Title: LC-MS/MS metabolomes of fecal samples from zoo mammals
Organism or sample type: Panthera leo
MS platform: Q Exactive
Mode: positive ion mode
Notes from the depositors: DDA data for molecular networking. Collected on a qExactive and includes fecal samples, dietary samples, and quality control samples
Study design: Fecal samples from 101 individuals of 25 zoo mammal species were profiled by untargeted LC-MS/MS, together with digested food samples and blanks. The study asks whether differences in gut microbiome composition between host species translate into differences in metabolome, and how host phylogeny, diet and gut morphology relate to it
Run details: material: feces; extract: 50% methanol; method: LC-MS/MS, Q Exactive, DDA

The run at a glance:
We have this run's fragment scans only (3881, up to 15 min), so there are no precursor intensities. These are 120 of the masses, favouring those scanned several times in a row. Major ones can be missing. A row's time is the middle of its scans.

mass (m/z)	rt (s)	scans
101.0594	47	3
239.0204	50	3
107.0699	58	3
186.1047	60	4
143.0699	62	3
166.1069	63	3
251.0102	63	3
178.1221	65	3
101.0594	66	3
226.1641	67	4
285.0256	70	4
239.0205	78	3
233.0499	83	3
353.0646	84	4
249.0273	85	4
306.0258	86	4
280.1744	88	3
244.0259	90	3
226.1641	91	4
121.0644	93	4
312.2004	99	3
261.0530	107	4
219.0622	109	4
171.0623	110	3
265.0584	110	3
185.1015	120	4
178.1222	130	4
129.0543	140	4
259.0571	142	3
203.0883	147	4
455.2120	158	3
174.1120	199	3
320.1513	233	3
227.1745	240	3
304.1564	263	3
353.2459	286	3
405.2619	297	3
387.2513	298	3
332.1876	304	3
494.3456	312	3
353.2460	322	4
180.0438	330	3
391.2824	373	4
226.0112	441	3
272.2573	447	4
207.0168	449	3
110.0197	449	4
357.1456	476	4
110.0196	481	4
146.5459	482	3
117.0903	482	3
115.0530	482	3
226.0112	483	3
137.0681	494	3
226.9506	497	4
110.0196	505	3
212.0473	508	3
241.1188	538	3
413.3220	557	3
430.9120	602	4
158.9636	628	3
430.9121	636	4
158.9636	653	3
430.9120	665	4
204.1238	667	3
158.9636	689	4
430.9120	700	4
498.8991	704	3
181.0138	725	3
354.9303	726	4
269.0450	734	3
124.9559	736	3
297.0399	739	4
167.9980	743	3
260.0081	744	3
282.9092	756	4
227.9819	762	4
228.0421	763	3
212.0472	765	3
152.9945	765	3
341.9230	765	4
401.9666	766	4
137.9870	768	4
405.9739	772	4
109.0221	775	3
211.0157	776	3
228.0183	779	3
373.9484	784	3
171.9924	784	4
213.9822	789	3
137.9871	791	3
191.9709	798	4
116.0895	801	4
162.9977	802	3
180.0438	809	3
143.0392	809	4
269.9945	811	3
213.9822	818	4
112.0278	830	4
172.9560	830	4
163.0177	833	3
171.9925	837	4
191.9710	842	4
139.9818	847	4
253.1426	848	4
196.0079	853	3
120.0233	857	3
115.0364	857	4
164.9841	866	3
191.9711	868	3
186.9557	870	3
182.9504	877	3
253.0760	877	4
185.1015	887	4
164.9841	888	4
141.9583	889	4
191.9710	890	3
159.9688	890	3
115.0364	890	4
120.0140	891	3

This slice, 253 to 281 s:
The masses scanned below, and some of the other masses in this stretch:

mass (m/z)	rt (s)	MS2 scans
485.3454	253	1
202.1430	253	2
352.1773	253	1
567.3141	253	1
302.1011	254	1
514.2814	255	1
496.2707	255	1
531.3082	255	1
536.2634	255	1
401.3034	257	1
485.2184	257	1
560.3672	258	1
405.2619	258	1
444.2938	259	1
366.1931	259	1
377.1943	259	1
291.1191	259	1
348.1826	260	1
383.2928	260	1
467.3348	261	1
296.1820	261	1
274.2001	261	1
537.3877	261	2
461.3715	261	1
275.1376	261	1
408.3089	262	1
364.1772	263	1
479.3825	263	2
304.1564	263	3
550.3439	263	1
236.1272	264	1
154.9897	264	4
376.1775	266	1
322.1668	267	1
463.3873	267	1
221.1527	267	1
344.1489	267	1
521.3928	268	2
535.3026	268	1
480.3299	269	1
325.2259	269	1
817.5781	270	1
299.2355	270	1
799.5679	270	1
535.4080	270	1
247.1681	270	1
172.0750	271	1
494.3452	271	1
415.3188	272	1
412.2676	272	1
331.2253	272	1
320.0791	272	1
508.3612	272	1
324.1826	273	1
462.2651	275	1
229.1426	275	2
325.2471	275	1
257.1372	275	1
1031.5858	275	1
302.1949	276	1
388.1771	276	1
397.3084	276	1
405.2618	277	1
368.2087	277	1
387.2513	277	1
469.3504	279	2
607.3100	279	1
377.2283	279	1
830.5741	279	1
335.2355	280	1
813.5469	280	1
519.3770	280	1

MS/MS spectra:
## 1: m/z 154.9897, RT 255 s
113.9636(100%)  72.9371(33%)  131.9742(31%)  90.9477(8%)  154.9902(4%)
Likely inorganic or metal-containing ion. (p = 0.80)

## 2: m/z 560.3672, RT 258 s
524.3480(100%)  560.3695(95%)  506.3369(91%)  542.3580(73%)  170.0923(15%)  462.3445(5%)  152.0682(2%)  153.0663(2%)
Likely formula C31H49N3O6 ([M+H]+, ion C31H50N3O6+). (p = 0.98).
Structure candidates for C31H49N3O6 [M+H]+, most likely first: CC(CCC(=O)NC(Cc1cncn1C)C(=O)O)C1CCC2C3C(O)CC4CC(O)CCC4(C)C3CC(O)C12C (in silico) 0.22 | other 0.78
Peak assignments: 170.0923: C7H12N3O2+ | 506.3369: C31H44N3O3+ | 524.3480: C31H46N3O4+ | 542.3580: C31H48N3O5+ | 560.3695: C31H50N3O6+ precursor

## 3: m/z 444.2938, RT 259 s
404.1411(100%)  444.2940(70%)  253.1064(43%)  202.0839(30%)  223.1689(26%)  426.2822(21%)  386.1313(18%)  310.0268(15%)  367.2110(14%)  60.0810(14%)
The ion is C23H42NO7+. This scan alone may not settle the call.

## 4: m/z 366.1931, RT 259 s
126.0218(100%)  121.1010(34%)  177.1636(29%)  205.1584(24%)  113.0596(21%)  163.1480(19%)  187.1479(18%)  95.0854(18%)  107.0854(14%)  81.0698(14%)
Ion formula probably C16H32NO6S+. (p = 0.72).
Peak assignments: 81.0698: C6H9+ | 95.0854: C7H11+ | 107.0854: C8H11+ | 113.0596: C6H9O2+ | 121.1010: C9H13+ | 126.0218: C2H8NO3S+ | 163.1480: C12H19+ | 177.1636: C13H21+ | 187.1479: C14H19+ | 205.1584: C14H21O+

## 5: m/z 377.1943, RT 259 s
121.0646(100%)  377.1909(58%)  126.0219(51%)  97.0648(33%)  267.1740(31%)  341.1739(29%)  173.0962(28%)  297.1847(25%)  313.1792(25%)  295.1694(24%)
Mass differences fit 2 H2O to 341.1739, CH2O2 + H2O to 313.1792. Fragments with one fitting formula: 121.0646 C8H9O+, 97.0648 C6H9O+. No confident formula. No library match.

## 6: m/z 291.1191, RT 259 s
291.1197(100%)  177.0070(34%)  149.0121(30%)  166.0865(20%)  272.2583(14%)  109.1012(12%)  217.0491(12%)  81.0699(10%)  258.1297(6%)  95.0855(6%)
The ion is C14H20NaO5+. Another ion of the same compound would help confirm this.

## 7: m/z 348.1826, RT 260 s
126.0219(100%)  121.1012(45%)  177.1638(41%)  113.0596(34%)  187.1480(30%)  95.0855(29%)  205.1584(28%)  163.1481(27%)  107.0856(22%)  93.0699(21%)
Ion formula probably C16H30NO5S+. Another ion of the same compound would help confirm this. (p = 0.81).
Peak assignments: 93.0699: C7H9+ | 95.0855: C7H11+ | 107.0856: C8H11+ | 113.0596: C6H9O2+ | 121.1012: C9H13+ | 126.0219: C2H8NO3S+ | 163.1481: C12H19+ | 177.1638: C13H21+ | 187.1480: C14H19+ | 205.1584: C14H21O+

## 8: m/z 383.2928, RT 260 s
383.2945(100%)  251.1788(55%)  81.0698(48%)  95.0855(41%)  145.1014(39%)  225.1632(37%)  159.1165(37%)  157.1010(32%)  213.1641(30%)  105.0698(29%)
The ion is C26H39O2+. May be an in-source fragment. (p = 1.00).
Peak assignments: 81.0698: C6H9+ | 95.0855: C7H11+ | 105.0698: C8H9+ | 145.1014: C11H13+ | 157.1010: C12H13+ | 159.1165: C12H15+ | 213.1641: C16H21+ | 225.1632: C17H21+ | 251.1788: C19H23+ | 383.2945: C26H39O2+ precursor

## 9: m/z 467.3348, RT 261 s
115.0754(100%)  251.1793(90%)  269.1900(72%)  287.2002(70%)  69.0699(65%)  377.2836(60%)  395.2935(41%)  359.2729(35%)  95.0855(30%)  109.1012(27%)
Likely formula C27H46O6 ([M+H]+, ion C27H47O6+). (p = 0.88).
Structure candidates for C27H46O6 [M+H]+, most likely first: CC(C(O)CCC(C)(O)CO)C1C(O)CC2C3CC=C4CC(O)CCC4(C)C3C(O)CC21C (in silico) 0.10 | CC(C)(O)CCC(O)C(C)(O)C1CCC2=C3CC(O)C4CC(O)C(O)CC4(C)C3CCC21C 0.07 | other 0.83
Peak assignments: 69.0699: C5H9+ | 95.0855: C7H11+ | 109.1012: C8H13+ | 115.0754: C6H11O2+ | 251.1793: C19H23+ | 377.2836: C27H37O+ | 395.2935: C27H39O2+

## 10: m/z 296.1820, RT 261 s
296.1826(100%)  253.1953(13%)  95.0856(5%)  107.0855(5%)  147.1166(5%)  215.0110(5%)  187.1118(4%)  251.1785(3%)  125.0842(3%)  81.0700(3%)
Likely formula C14H27NO4 ([M+Na]+, ion C14H27NNaO4+). Another ion of the same compound would help confirm this. (p = 0.90).
Peak assignments: 81.0700: C6H9+ | 95.0856: C7H11+ | 107.0855: C8H11+ | 147.1166: C11H15+ | 187.1118: C13H15O+ | 296.1826: C14H27NNaO4+ precursor

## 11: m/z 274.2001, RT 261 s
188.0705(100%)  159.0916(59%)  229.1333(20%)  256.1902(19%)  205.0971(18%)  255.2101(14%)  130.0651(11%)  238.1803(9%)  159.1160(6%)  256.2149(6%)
Elutes with scan 10, and the two masses fit one molecule, C14H27NO4, as [M+Na]+ there and [M+H]+ here. So this ion is probably C14H28NO4+.

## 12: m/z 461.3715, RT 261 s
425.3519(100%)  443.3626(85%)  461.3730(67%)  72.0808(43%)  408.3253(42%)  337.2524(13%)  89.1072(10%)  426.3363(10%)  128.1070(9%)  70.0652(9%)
The ion is C28H49N2O3+. (p = 1.00).
Peak assignments: 70.0652: C4H8N+ | 72.0808: C4H10N+ | 89.1072: C4H13N2+ | 128.1070: C7H14NO+ | 408.3253: C28H42NO+ | 425.3519: C28H45N2O+ | 426.3363: C28H44NO2+ | 443.3626: C28H47N2O2+ | 461.3730: C28H49N2O3+ precursor

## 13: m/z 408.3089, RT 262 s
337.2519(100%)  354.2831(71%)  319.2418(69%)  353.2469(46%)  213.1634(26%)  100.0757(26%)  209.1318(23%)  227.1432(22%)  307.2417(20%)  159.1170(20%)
[M+H]+ of C24H41NO4; a weak lead is CC(CCC(N)=O)C1CCC2C3C(O)CC4CC(O)CCC4(C)C3CC(O)C12C or something close to it. (p = 0.52).
Structure candidates for C24H41NO4 [M+H]+, most likely first: CC(CCC(N)=O)C1CCC2C3C(O)CC4CC(O)CCC4(C)C3CC(O)C12C 0.27 | CC(CCC(=O)O)C1CCC2C3C(O)CC4CC(N)CCC4(C)C3CC(O)C12C 0.05 | other 0.68
Peak assignments: 100.0757: C5H10NO+ | 159.1170: C12H15+ | 209.1318: C16H17+ | 213.1634: C16H21+ | 307.2417: C23H31+ | 319.2418: C24H31+ | 337.2519: C24H33O+

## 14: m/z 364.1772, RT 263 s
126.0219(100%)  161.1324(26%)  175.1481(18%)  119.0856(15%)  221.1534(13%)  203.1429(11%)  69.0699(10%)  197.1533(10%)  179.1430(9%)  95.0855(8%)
Ion formula probably C16H30NO6S+. (p = 0.54).
Peak assignments: 69.0699: C5H9+ | 95.0855: C7H11+ | 119.0856: C9H11+ | 126.0219: C2H8NO3S+ | 161.1324: C12H17+ | 175.1481: C13H19+ | 179.1430: C12H19O+ | 197.1533: C12H21O2+ | 203.1429: C14H19O+ | 221.1534: C14H21O2+

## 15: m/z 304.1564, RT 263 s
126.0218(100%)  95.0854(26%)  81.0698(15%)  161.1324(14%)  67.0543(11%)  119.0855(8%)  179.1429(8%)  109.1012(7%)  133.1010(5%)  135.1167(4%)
Level 3: related to FA 11:1 amide of taurine, with +C (+12.0000 Da). (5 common, 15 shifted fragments) Ion C14H26NO4S+, neutral C14H25NO4S. The formula is firmer than the structure.
Peak assignments: 67.0543: C5H7+ | 81.0698: C6H9+ | 95.0854: C7H11+ | 109.1012: C8H13+ | 119.0855: C9H11+ | 126.0218: C2H8NO3S+ | 133.1010: C10H13+ | 135.1167: C10H15+ | 161.1324: C12H17+ | 179.1429: C12H19O+

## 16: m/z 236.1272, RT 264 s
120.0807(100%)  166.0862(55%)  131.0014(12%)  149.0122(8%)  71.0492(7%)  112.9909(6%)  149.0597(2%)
[M+H]+ of Phe-C4:0 (C13H17NO3); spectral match. CCCC(=O)NC(Cc1ccccc1)C(=O)O.
Peak assignments: 71.0492: C4H7O+ | 120.0807: C8H10N+ phenylalanine immonium | 149.0597: C9H9O2+ | 166.0862: C9H12NO2+

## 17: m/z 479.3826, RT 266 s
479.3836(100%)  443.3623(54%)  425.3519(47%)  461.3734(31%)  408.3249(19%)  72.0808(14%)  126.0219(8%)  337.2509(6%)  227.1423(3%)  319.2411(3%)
Tentative: Putrescine-CA (C28H50N2O4, [M+H]+), CC(CCC(=O)NCCCCN)C1CCC2C3C(O)CC4CC(O)CCC4(C)C3CC(O)C12C, or a close isomer.
Peak assignments: 72.0808: C4H10N+ | 227.1423: C16H19O+ | 408.3249: C28H42NO+ | 425.3519: C28H45N2O+ | 443.3623: C28H47N2O2+ | 461.3734: C28H49N2O3+ | 479.3836: C28H51N2O4+ precursor

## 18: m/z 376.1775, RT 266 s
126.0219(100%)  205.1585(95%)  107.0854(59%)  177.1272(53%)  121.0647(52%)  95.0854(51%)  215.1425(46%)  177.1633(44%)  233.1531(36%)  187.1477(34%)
Ion formula probably C17H30NO6S+. (p = 0.54).
Peak assignments: 95.0854: C7H11+ | 107.0854: C8H11+ | 121.0647: C8H9O+ | 126.0219: C2H8NO3S+ | 177.1272: C12H17O+ | 177.1633: C13H21+ | 187.1477: C14H19+ | 205.1585: C14H21O+ | 215.1425: C15H19O+ | 233.1531: C15H21O2+

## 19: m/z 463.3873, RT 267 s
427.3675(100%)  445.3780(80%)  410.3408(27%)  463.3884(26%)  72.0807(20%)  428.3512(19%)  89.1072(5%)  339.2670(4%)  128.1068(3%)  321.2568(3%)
Likely formula C28H50N2O3 ([M+H]+, ion C28H51N2O3+). (p = 0.98).
Peak assignments: 72.0807: C4H10N+ | 89.1072: C4H13N2+ | 410.3408: C28H44NO+ | 427.3675: C28H47N2O+ | 428.3512: C28H46NO2+ | 445.3780: C28H49N2O2+ | 463.3884: C28H51N2O3+ precursor

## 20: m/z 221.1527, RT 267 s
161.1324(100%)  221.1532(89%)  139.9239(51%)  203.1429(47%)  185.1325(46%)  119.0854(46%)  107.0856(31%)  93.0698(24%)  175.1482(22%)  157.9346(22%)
Likely formula C14H20O2 ([M+H]+, ion C14H21O2+). (p = 0.83).
Peak assignments: 93.0698: C7H9+ | 107.0856: C8H11+ | 119.0854: C9H11+ | 161.1324: C12H17+ | 175.1482: C13H19+ | 185.1325: C14H17+ | 203.1429: C14H19O+ | 221.1532: C14H21O2+ precursor

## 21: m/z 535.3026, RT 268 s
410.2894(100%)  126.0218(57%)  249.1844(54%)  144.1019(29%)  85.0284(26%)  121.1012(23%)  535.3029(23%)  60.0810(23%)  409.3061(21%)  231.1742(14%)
Likely formula C25H46N2O8S ([M+H]+, ion C25H47N2O8S+). (p = 0.82).
Structure candidates for C25H46N2O8S [M+H]+, most likely first: C[N+](C)(C)CC(CC(=O)[O-])OC(=O)CCCCCCCC=CCCCCCC(=O)NCCS(=O)(=O)O (in silico) 0.18 | other 0.82
Peak assignments: 60.0810: C3H10N+ | 85.0284: C4H5O2+ | 121.1012: C9H13+ | 126.0218: C2H8NO3S+ | 144.1019: C7H14NO2+ | 231.1742: C16H23O+ | 249.1844: C16H25O2+ | 409.3061: C23H41N2O4+ | 410.2894: C23H40NO5+ | 535.3029: C25H47N2O8S+ precursor

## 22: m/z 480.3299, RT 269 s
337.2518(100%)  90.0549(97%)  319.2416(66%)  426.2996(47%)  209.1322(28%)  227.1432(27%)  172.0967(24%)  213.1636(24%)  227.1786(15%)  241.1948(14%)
[M+H]+ of Ala-CA (C27H45NO6); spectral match. C(C)(CCC(=O)NC(C)C(=O)O)C1CCC2C3C(O)CC4CC(O)CCC4(C)C3CC(O)C12C.
Peak assignments: 90.0549: C3H8NO2+ | 172.0967: C8H14NO3+ | 209.1322: C16H17+ | 213.1636: C16H21+ | 227.1432: C16H19O+ | 227.1786: C17H23+ | 241.1948: C18H25+ | 319.2416: C24H31+ | 337.2518: C24H33O+ | 426.2996: C27H40NO3+

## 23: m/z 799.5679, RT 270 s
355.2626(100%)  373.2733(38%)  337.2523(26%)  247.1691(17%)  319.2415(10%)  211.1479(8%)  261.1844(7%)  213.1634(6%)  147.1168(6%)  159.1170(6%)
The ion is C48H79O9+. Another ion of the same compound would help confirm this. (p = 0.93).
Peak assignments: 147.1168: C11H15+ | 159.1170: C12H15+ | 211.1479: C16H19+ | 213.1634: C16H21+ | 247.1691: C16H23O2+ | 261.1844: C17H25O2+ | 319.2415: C24H31+ | 337.2523: C24H33O+ | 355.2626: C24H35O2+ | 373.2733: C24H37O3+

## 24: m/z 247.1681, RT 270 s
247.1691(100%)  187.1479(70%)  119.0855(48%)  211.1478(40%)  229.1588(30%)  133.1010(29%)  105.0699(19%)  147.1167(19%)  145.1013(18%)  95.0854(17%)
Mass differences fit H2O to 229.1588, 2 H2O to 211.1478, C2H4O2 to 187.1479. Fragments with one fitting formula: 147.1167 C11H15+, 145.1013 C11H13+, 133.1010 C10H13+, 119.0855 C9H11+, 105.0699 C8H9+, 95.0854 C7H11+. No confident formula. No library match.

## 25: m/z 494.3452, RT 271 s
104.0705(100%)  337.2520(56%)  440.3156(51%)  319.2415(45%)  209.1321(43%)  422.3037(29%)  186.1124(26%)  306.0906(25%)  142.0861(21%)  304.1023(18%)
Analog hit: Thr-CA | CC(O)C(NC(=O)CCC(C)C1CCC2C3C(O)CC4CC(O)CCC4(C)C3CC(O)C12C)C(=O)O | [M+H]+ | delta -15.9949 | -O. 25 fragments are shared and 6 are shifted. Likely C28H47NO6, observed as [M+H]+. Treat the relationship as a lead only.
Peak assignments: 104.0705: C4H10NO2+ | 186.1124: C9H16NO3+ | 209.1321: C16H17+ | 422.3037: C28H40NO2+ | 440.3156: C28H42NO3+

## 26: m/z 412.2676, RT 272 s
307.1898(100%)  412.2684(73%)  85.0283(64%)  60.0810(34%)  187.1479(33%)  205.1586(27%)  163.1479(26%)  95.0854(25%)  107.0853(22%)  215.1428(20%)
[M+H]+ of CAR 15:3;O2, C22H37NO6 (rule-based lipid annotation).
Peak assignments: 60.0810: C3H10N+ | 85.0283: C4H5O2+ | 95.0854: C7H11+ | 107.0853: C8H11+ | 163.1479: C12H19+ | 187.1479: C14H19+ | 205.1586: C14H21O+ | 215.1428: C15H19O+ | 307.1898: C18H27O4+ | 412.2684: C22H38NO6+ precursor

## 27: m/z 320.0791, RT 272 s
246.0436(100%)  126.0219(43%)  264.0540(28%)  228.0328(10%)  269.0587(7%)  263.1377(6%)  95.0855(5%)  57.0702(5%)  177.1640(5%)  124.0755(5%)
Candidate ion formulas, none certain: C12H18NO7S+, score 0.43. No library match.

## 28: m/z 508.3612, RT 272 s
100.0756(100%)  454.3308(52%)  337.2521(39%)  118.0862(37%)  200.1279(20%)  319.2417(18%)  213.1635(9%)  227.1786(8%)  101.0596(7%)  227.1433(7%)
Likely formula C29H49NO6 ([M+H]+, ion C29H50NO6+). (p = 0.93).
Peak assignments: 100.0756: C5H10NO+ | 101.0596: C5H9O2+ | 118.0862: C5H12NO2+ | 200.1279: C10H18NO3+ | 213.1635: C16H21+ | 227.1433: C16H19O+ | 227.1786: C17H23+ | 454.3308: C29H44NO3+

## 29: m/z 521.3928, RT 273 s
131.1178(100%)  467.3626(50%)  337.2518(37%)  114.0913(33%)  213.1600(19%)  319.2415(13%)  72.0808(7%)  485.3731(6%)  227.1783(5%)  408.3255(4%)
Likely formula C30H52N2O5 ([M+H]+, ion C30H53N2O5+). (p = 0.93). Likely class: Steroids and steroid derivatives.
Peak assignments: 72.0808: C4H10N+ | 114.0913: C6H12NO+ | 131.1178: C6H15N2O+ | 213.1600: C11H21N2O2+ | 227.1783: C17H23+ | 467.3626: C30H47N2O2+ | 485.3731: C30H49N2O3+

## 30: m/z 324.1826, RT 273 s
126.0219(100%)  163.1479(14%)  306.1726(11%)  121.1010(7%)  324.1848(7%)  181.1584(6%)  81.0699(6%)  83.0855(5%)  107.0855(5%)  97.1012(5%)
Likely formula C14H29NO5S ([M+H]+, ion C14H30NO5S+). (p = 0.98). Likely class: Fatty Acyls.
Peak assignments: 81.0699: C6H9+ | 83.0855: C6H11+ | 97.1012: C7H13+ | 107.0855: C8H11+ | 121.1010: C9H13+ | 126.0219: C2H8NO3S+ | 163.1479: C12H19+ | 181.1584: C12H21O+ | 306.1726: C14H28NO4S+ | 324.1848: C14H30NO5S+ precursor

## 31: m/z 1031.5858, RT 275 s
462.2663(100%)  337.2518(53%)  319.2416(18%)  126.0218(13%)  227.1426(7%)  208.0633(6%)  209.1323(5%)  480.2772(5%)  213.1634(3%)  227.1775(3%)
The ion is C52H91N2O14S2+. (p = 1.00).
Peak assignments: 126.0218: C2H8NO3S+ | 208.0633: C7H14NO4S+ | 227.1426: C16H19O+ | 462.2663: C26H40NO4S+ | 480.2772: C26H42NO5S+

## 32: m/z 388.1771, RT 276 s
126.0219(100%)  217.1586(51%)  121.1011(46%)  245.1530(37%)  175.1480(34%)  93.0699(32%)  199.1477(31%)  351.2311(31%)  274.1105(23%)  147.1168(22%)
Ion formula probably C18H30NO6S+. (p = 0.56).
Peak assignments: 93.0699: C7H9+ | 121.1011: C9H13+ | 126.0219: C2H8NO3S+ | 147.1168: C11H15+ | 175.1480: C13H19+ | 199.1477: C15H19+ | 217.1586: C15H21O+ | 245.1530: C16H21O2+ | 274.1105: C12H20NO4S+

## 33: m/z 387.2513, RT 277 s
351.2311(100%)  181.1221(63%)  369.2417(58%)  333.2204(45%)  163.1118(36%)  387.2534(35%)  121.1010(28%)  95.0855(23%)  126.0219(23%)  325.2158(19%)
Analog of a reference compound (CC(CCC(=O)O)C1CCC2C3C(=O)CC4CC(=O)CCC4(C)C3CCC12C); mass difference -2.0157, -H2. 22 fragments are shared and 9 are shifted. Ion C24H35O4+, neutral C24H34O4. The formula is firmer than the structure.
Peak assignments: 95.0855: C7H11+ | 121.1010: C9H13+ | 163.1118: C11H15O+ | 181.1221: C11H17O2+ | 333.2204: C24H29O+ | 351.2311: C24H31O2+ | 369.2417: C24H33O3+ | 387.2534: C24H35O4+ precursor

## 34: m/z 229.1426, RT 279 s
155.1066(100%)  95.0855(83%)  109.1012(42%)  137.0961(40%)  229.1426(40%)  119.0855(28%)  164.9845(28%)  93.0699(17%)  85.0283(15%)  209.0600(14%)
Likely formula C12H20O4 ([M+H]+, ion C12H21O4+). (p = 0.94).
Peak assignments: 85.0283: C4H5O2+ | 93.0699: C7H9+ | 95.0855: C7H11+ | 109.1012: C8H13+ | 119.0855: C9H11+ | 137.0961: C9H13O+ | 155.1066: C9H15O2+ | 229.1426: C12H21O4+ precursor

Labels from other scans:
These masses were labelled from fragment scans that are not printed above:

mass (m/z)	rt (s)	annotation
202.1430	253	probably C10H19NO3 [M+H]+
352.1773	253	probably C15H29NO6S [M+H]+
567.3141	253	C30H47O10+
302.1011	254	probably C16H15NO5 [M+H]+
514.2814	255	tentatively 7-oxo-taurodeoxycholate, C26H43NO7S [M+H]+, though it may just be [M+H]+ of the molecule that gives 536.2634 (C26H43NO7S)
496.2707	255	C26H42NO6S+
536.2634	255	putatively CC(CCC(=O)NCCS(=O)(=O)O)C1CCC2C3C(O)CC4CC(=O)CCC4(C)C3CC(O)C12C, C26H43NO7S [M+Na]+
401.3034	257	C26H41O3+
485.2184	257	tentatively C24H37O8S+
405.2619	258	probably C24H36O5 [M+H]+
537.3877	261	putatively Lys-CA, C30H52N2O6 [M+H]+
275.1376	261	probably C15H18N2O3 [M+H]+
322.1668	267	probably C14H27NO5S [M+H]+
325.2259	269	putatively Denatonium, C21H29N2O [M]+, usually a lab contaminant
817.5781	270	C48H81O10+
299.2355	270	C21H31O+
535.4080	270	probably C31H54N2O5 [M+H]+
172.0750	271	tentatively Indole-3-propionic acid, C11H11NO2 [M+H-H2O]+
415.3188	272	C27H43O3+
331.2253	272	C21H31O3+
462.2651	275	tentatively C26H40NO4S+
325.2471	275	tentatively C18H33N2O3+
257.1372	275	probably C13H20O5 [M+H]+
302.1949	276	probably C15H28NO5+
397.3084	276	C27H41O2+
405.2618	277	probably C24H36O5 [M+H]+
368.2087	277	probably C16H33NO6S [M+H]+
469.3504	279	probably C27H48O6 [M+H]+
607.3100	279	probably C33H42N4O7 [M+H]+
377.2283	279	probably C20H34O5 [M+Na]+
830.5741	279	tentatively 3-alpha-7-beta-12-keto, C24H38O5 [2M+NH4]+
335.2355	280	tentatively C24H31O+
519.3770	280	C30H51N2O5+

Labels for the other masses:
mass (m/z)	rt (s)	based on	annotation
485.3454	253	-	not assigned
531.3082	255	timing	probably [M+NH4]+ of the molecule that gives 536.2634 (C26H43NO7S)
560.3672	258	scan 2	probably C31H49N3O6 [M+H]+
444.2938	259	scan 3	probably C23H42NO7+
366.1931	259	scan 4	tentatively C16H32NO6S+
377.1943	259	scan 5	not assigned
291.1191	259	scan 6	probably C14H20NaO5+
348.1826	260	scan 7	tentatively C16H30NO5S+
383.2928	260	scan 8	C26H39O2+
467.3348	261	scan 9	probably C27H46O6 [M+H]+
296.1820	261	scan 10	probably C14H27NO4 [M+Na]+
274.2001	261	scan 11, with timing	probably [M+H]+ of the molecule that gives 296.1820 (C14H27NO4)
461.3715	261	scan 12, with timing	probably [M+H-H2O]+ of the molecule that gives 479.3825 (tentatively Putrescine-CA or an isomer)
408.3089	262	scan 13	tentatively CC(CCC(N)=O)C1CCC2C3C(O)CC4CC(O)CCC4(C)C3CC(O)C12C or an isomer, C24H41NO4 [M+H]+
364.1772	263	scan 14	tentatively C16H30NO6S+
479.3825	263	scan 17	tentatively Putrescine-CA or an isomer, C28H50N2O4 [M+H]+
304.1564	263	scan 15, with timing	probably [M+H-H2O]+ of the molecule that gives 322.1668 (C14H27NO5S)
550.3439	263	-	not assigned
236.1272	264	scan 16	putatively Phe-C4:0, C13H17NO3 [M+H]+
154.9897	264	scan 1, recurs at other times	probably an inorganic or metal-containing ion (perhaps background, or a peak's tail)
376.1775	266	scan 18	tentatively C17H30NO6S+
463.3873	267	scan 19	probably C28H50N2O3 [M+H]+
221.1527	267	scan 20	probably C14H20O2 [M+H]+
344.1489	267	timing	probably [M+Na]+ of the molecule that gives 322.1668 (C14H27NO5S)
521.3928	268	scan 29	probably C30H52N2O5 [M+H]+
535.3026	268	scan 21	probably C25H46N2O8S [M+H]+
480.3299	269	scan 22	putatively Ala-CA, C27H45NO6 [M+H]+
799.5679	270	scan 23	probably C48H79O9+
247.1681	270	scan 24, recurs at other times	not assigned (perhaps background, or a peak's tail)
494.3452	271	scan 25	probably C28H47NO6 [M+H]+
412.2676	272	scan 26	CAR 15:3;O2, C22H37NO6 [M+H]+
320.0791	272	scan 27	not assigned
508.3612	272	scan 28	probably C29H49NO6 [M+H]+
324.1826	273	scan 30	probably C14H29NO5S [M+H]+
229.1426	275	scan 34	probably C12H20O4 [M+H]+
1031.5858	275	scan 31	C52H91N2O14S2+
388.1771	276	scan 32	tentatively C18H30NO6S+
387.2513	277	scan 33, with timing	probably [M+H-H2O]+ of the molecule that gives 405.2618 (C24H36O5)
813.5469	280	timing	probably [2M+H]+ of the molecule that gives 830.5741 (tentatively 3-alpha-7-beta-12-keto)

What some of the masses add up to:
- At 255 s, 2 masses probably come from one molecule, putatively CC(CCC(=O)NCCS(=O)(=O)O)C1CCC2C3C(O)CC4CC(=O)CCC4(C)C3CC(O)C12C (C26H43NO7S): 536.2634 [M+Na]+ and 531.3082 [M+NH4]+.
- At 261 s, 2 masses probably come from one molecule, C14H27NO4: 296.1820 [M+Na]+ and 274.2001 [M+H]+.
- At 263 s, 2 masses probably come from one molecule, tentatively Putrescine-CA or an isomer (C28H50N2O4): 479.3825 [M+H]+ and 461.3715 [M+H-H2O]+.
- At 267 s, 3 masses probably come from one molecule, C14H27NO5S: 322.1668 [M+H]+, 344.1489 [M+Na]+ and 304.1564 [M+H-H2O]+.
- At 277 s, 2 masses probably come from one molecule, C24H36O5: 405.2618 [M+H]+ and 387.2513 [M+H-H2O]+.
- At 279 s, 2 masses probably come from one molecule, tentatively 3-alpha-7-beta-12-keto (C24H38O5): 830.5741 [2M+NH4]+ and 813.5469 [2M+H]+.